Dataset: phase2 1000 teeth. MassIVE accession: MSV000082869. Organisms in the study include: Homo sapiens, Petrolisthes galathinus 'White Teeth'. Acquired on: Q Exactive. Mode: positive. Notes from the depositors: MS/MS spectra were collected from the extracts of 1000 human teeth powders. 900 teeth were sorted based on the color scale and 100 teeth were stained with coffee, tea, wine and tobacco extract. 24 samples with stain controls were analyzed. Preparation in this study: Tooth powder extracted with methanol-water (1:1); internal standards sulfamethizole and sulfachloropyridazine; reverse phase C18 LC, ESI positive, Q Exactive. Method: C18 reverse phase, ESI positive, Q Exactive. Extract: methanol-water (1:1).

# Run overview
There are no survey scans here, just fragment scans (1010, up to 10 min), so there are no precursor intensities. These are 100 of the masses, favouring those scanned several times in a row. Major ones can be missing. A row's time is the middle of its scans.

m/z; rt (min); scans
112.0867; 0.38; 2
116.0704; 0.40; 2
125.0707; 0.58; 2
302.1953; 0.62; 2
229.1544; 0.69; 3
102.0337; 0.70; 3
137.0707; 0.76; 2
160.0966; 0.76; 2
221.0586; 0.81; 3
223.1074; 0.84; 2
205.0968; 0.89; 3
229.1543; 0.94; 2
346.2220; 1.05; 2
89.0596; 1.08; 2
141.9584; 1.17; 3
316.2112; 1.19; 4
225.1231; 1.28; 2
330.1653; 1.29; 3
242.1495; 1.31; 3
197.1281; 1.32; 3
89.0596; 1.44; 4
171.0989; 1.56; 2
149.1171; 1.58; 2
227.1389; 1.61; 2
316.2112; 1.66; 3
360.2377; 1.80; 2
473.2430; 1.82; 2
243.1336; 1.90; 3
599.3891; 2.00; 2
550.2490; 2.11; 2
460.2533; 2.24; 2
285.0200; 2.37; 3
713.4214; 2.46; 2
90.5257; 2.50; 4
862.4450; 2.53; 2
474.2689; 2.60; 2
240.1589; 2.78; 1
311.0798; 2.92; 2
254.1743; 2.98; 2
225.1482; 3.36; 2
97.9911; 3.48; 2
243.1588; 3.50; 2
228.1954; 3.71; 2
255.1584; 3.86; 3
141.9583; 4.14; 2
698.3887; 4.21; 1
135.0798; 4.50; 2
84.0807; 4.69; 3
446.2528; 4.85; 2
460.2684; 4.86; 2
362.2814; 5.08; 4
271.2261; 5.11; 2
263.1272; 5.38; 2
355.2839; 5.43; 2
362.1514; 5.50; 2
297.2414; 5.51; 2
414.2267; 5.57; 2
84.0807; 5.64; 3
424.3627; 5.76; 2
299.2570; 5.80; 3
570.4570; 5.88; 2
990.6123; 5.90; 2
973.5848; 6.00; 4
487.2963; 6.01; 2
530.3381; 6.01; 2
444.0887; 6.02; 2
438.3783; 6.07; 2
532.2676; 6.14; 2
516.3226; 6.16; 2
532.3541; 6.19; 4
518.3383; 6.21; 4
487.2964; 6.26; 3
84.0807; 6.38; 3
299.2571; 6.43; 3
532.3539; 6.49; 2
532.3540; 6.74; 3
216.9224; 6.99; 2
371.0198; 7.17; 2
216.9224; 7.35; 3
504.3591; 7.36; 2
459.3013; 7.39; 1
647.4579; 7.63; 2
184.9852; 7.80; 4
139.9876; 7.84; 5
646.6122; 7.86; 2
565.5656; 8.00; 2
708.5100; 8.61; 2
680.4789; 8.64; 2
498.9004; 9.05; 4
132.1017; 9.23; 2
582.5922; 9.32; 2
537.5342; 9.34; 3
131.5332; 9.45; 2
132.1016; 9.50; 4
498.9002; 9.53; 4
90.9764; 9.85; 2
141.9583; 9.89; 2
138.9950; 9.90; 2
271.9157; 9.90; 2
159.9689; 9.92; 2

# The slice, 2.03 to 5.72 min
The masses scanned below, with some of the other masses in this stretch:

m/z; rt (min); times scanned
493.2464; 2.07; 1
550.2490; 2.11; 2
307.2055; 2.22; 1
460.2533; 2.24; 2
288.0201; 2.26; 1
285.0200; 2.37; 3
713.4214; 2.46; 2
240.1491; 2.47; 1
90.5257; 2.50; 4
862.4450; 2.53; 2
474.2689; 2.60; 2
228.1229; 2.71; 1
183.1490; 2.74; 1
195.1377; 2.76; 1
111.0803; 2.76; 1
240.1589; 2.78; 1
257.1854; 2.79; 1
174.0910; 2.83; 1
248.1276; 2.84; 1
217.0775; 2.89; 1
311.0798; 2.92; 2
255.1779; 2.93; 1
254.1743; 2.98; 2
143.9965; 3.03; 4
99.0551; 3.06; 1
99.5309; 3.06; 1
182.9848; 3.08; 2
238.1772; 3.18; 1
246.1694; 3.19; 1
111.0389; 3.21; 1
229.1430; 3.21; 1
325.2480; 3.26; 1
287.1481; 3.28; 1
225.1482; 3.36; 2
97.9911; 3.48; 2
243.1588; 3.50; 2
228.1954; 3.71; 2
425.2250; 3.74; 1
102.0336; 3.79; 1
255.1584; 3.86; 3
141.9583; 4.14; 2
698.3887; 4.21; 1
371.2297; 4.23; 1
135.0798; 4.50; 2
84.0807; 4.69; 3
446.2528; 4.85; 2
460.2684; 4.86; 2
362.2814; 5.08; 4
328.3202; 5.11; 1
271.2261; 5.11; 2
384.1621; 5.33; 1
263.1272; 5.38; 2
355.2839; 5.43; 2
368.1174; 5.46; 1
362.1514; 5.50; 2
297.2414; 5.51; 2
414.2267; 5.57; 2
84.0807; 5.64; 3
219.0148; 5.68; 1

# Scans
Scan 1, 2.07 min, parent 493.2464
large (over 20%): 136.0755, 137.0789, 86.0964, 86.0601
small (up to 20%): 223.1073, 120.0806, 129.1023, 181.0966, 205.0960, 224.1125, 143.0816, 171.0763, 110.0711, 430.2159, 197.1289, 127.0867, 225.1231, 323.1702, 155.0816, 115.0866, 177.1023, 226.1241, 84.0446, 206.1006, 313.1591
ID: Low-mass fragments fit 171.0763 C7H11N2O3+, 155.0816 C7H11N2O2+, 143.0816 C6H11N2O2+, 136.0755 C8H10NO+, 129.1023 C6H13N2O+, 127.0867 C6H11N2O+, 120.0806 C8H10N+, 115.0866 C5H11N2O+, 110.0711 C5H8N3+, 86.0964 C5H12N+, 86.0601 C4H8NO+, 84.0446 C4H6NO+. No confident formula. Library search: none.

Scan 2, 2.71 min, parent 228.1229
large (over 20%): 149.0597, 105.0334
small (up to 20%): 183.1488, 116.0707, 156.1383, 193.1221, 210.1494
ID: [M+NH4]+ of C11H14O4, probably 2-(2-Hydroxyethoxy)ethyl benzoate, O=C(OCCOCCO)c1ccccc1. Class: Benzene and substituted derivatives.
Assigned peaks:
- 105.0334 = C7H5O+ benzoyl
- 149.0597 = C9H9O2+ (piece *CCOC(=O)c1ccccc1)
- 156.1383 = C9H18NO+ loss of C2O3
Ranked candidates for C11H14O4 [M+NH4]+:
- 2-(2-Hydroxyethoxy)ethyl benzoate, O=C(OCCOCCO)c1ccccc1: 0.75
- not listed: 0.25

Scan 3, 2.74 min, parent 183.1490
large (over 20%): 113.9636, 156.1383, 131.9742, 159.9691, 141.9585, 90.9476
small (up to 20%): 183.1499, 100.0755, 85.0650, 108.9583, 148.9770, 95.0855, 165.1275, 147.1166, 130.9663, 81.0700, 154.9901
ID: Ion formula probably C10H19N2O+. A better scan would help confirm this. Some main peaks are unassigned, so the spectrum may be mixed.

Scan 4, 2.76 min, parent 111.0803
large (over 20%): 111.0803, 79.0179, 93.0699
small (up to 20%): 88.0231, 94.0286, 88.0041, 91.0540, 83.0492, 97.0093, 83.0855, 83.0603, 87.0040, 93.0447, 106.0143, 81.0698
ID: Likely formula C7H10O ([M+H]+, ion C7H11O+).

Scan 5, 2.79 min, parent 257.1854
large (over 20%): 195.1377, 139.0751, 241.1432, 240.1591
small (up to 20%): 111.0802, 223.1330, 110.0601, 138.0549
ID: Likely formula C13H21NO3 ([M+NH4]+, ion C13H25N2O3+).
Assigned peaks:
- 110.0601 = C6H8NO+
- 111.0802 = C7H11O+
- 138.0549 = C7H8NO2+
- 139.0751 = C8H11O2+
- 195.1377 = C12H19O2+ loss of CH6N2O
- 240.1591 = C13H22NO3+ loss of NH3

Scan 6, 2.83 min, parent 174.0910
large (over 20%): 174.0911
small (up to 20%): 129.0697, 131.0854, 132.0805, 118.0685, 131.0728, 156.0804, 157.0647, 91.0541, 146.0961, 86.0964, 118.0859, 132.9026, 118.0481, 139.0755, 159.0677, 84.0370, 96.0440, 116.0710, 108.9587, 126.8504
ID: Likely formula C11H11NO ([M+H]+, ion C11H12NO+).
Assigned peaks:
- 91.0541 = C7H7+ loss of C4H5NO
- 96.0440 = C5H6NO+ loss of C6H6
- 129.0697 = C10H9+ loss of CH3NO
- 131.0854 = C10H11+ loss of HNCO
- 132.0805 = C9H10N+ loss of C2H2O
- 146.0961 = C10H12N+ loss of CO
- 156.0804 = C11H10N+ loss of H2O
- 157.0647 = C11H9O+ loss of NH3
- 174.0911 = C11H12NO+ precursor

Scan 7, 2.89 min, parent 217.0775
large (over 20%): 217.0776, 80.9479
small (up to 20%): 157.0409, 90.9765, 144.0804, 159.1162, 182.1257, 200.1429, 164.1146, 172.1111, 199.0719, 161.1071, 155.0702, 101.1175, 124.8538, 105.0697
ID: Ion formula probably C13H14OP+. A better scan would help confirm this.

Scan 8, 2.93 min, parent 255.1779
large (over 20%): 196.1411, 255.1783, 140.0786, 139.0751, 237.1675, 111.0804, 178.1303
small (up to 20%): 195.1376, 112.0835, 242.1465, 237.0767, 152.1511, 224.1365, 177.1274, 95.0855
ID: Ion formula C14H24NO3+; adduct and structure open. The selected precursor is its M+1 isotope peak.

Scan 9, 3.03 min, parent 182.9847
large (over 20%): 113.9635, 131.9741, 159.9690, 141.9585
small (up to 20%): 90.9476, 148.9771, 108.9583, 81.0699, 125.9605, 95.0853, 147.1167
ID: Likely inorganic or metal-containing ion.

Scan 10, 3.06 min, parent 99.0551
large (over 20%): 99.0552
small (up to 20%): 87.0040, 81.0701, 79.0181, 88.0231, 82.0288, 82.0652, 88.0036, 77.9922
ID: Likely formula C4H6N2O ([M+H]+, ion C4H7N2O+).

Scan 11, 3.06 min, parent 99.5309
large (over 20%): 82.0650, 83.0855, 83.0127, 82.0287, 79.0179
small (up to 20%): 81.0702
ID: No confident formula. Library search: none.

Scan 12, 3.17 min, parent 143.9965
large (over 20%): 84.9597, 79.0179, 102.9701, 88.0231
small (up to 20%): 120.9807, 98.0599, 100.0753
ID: Likely calcium adduct ion: CaC3H6NO3+.

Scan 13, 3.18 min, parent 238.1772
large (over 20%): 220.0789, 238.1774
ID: Ion formula C12H25NNaO2+; adduct and structure open. This ion alone may not settle the call. Some main peaks are unassigned, so the spectrum may be mixed.

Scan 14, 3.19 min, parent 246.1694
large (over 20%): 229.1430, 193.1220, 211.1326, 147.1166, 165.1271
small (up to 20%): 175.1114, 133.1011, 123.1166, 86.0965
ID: Likely the lipid FA 12:2;O2 (C12H20O4, [M+NH4]+).
Assigned peaks:
- 123.1166 = C9H15+
- 133.1011 = C10H13+
- 147.1166 = C11H15+
- 165.1271 = C11H17O+
- 175.1114 = C12H15O+
- 193.1220 = C12H17O2+ loss of 2 H2O + NH3
- 211.1326 = C12H19O3+ loss of H2O + NH3
- 229.1430 = C12H21O4+ loss of NH3

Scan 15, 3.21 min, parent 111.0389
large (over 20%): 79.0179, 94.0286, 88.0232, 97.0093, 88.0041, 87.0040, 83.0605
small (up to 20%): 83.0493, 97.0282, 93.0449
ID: No confident formula. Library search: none.

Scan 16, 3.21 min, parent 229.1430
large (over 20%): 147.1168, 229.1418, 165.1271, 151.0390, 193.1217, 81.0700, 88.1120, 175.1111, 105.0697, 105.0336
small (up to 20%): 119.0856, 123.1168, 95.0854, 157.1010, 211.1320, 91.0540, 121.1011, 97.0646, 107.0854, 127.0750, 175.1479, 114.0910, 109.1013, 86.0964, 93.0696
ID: Elutes with scan 14, and the two masses fit one molecule, C12H20O4, as [M+NH4]+ there and [M+H]+ here. A weak lead: FA 12:2;O2, C12H20O4, [M+H]+.
Assigned peaks:
- 81.0700 = C6H9+
- 91.0540 = C7H7+
- 93.0696 = C7H9+
- 95.0854 = C7H11+
- 97.0646 = C6H9O+
- 105.0336 = C7H5O+
- 105.0697 = C8H9+
- 107.0854 = C8H11+
- 109.1013 = C8H13+
- 119.0856 = C9H11+
- 121.1011 = C9H13+
- 123.1168 = C9H15+
- 127.0750 = C7H11O2+
- 147.1168 = C11H15+
- 157.1010 = C12H13+
- 165.1271 = C11H17O+ loss of CH2O2 + H2O
- 175.1111 = C12H15O+ loss of 3 H2O
- 193.1217 = C12H17O2+ loss of 2 H2O
- 211.1320 = C12H19O3+ loss of H2O
- 229.1418 = C12H21O4+ precursor

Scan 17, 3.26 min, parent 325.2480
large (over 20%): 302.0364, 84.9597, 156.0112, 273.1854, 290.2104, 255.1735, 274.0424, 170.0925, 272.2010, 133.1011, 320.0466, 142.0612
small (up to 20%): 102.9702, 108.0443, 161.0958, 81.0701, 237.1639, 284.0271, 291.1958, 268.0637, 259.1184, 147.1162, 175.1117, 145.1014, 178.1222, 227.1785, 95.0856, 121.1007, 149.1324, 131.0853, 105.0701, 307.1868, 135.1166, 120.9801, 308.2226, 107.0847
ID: Ion formula probably C18H33N2O3+. This spectrum alone may not be enough to confirm it. Some main peaks are unassigned, so the spectrum may be mixed.

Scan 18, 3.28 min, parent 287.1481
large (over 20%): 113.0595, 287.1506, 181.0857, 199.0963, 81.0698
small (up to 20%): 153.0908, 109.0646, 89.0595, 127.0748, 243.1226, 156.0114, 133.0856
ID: Tentative formulas, best first: C14H23O6+, score 0.83. Top candidate: [M+H]+ of C14H22O6. Under C14H23O6+: assigned ions: 243.1226 C12H19O5+, 199.0963 C10H15O4+, 181.0857 C10H13O3+, 153.0908 C9H13O2+, 133.0856 C6H13O3+, 127.0748 C7H11O2+, 113.0595 C6H9O2+, 109.0646 C7H9O+, 89.0595 C4H9O2+, 81.0698 C6H9+. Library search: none.

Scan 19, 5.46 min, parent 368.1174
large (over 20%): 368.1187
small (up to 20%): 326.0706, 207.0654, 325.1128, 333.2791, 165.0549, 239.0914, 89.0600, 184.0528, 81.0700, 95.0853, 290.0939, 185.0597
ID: Precursor loses C3H6 to 326.0706, HNCO to 325.1128. Tentative formulas, best first: C13H22NO11+, score 0.82. Under C13H22NO11+: peaks explained: 326.0706 C10H16NO11+, 325.1128 C12H21O10+, 239.0914 C12H15O5+, 207.0654 C11H11O4+, 185.0597 C12H9O2+, 165.0549 C9H9O3+, 95.0853 C7H11+, 89.0600 C4H9O2+, 81.0700 C6H9+. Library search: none.

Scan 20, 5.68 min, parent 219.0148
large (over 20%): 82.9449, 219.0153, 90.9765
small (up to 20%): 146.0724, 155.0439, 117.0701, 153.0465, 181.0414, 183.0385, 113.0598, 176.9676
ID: Precursor loses HCl to 183.0385. No confident formula. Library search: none.

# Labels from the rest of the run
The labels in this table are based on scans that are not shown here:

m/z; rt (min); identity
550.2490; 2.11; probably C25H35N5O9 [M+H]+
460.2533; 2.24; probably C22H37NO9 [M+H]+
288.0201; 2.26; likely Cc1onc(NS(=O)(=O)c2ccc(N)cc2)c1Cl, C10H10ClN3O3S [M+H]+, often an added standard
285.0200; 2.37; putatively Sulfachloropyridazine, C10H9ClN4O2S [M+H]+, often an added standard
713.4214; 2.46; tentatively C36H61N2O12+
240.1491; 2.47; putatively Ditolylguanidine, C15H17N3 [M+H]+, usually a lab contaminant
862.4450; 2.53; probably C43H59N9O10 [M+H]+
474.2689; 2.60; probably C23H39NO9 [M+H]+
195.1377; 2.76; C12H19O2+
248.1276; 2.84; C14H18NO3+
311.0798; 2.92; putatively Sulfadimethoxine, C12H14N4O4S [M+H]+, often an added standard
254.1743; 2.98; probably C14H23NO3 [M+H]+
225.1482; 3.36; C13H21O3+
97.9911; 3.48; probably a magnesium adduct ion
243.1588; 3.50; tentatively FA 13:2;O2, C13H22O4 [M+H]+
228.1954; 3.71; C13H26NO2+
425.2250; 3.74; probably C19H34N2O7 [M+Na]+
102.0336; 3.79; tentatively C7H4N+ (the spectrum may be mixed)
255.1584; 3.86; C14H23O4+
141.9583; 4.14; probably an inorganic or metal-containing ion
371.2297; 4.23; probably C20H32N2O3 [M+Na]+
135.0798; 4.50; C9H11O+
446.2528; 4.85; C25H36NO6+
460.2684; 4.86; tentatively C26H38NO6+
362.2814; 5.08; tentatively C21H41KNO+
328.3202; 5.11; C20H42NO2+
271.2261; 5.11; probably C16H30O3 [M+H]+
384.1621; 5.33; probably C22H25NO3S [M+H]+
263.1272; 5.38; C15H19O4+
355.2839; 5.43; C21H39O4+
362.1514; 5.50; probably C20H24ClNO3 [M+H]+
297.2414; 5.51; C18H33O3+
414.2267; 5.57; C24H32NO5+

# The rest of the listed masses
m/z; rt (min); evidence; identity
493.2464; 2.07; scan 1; no label
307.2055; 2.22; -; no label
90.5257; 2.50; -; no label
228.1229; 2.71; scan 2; likely 2-(2-Hydroxyethoxy)ethyl benzoate, C11H14O4 [M+NH4]+, usually a lab contaminant
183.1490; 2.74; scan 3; tentatively C10H19N2O+ (the spectrum may be mixed)
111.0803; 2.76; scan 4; probably C7H10O [M+H]+
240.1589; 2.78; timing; probably [M+H]+ of the molecule that gives 257.1854 (C13H21NO3)
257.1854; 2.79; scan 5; probably C13H21NO3 [M+NH4]+
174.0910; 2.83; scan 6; probably C11H11NO [M+H]+
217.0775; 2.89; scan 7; tentatively C13H14OP+
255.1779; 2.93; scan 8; perhaps an isotope peak of C14H24NO3+
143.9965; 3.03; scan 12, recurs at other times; probably a calcium adduct ion (perhaps background, or a peak's tail)
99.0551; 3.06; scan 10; probably C4H6N2O [M+H]+
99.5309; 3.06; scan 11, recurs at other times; no label (perhaps background, or a peak's tail)
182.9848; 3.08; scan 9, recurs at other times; probably an inorganic or metal-containing ion (perhaps background, or a peak's tail)
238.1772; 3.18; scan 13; probably C12H25NNaO2+ (the spectrum may be mixed)
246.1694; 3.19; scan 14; likely FA 12:2;O2, C12H20O4 [M+NH4]+
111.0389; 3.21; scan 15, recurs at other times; no label (perhaps background, or a peak's tail)
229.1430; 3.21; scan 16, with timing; probably [M+H]+ of the molecule that gives 246.1694 (likely FA 12:2;O2)
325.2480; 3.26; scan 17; tentatively C18H33N2O3+ (the spectrum may be mixed)
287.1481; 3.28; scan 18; no label
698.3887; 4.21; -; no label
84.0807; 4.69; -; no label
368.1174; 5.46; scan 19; no label
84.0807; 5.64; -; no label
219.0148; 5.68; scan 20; no label

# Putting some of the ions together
- At 2.79 min, 2 masses probably come from one molecule, C13H21NO3: 257.1854 [M+NH4]+ and 240.1589 [M+H]+.
- At 3.19 min, 2 masses probably come from one molecule, likely FA 12:2;O2 (C12H20O4): 246.1694 [M+NH4]+ and 229.1430 [M+H]+.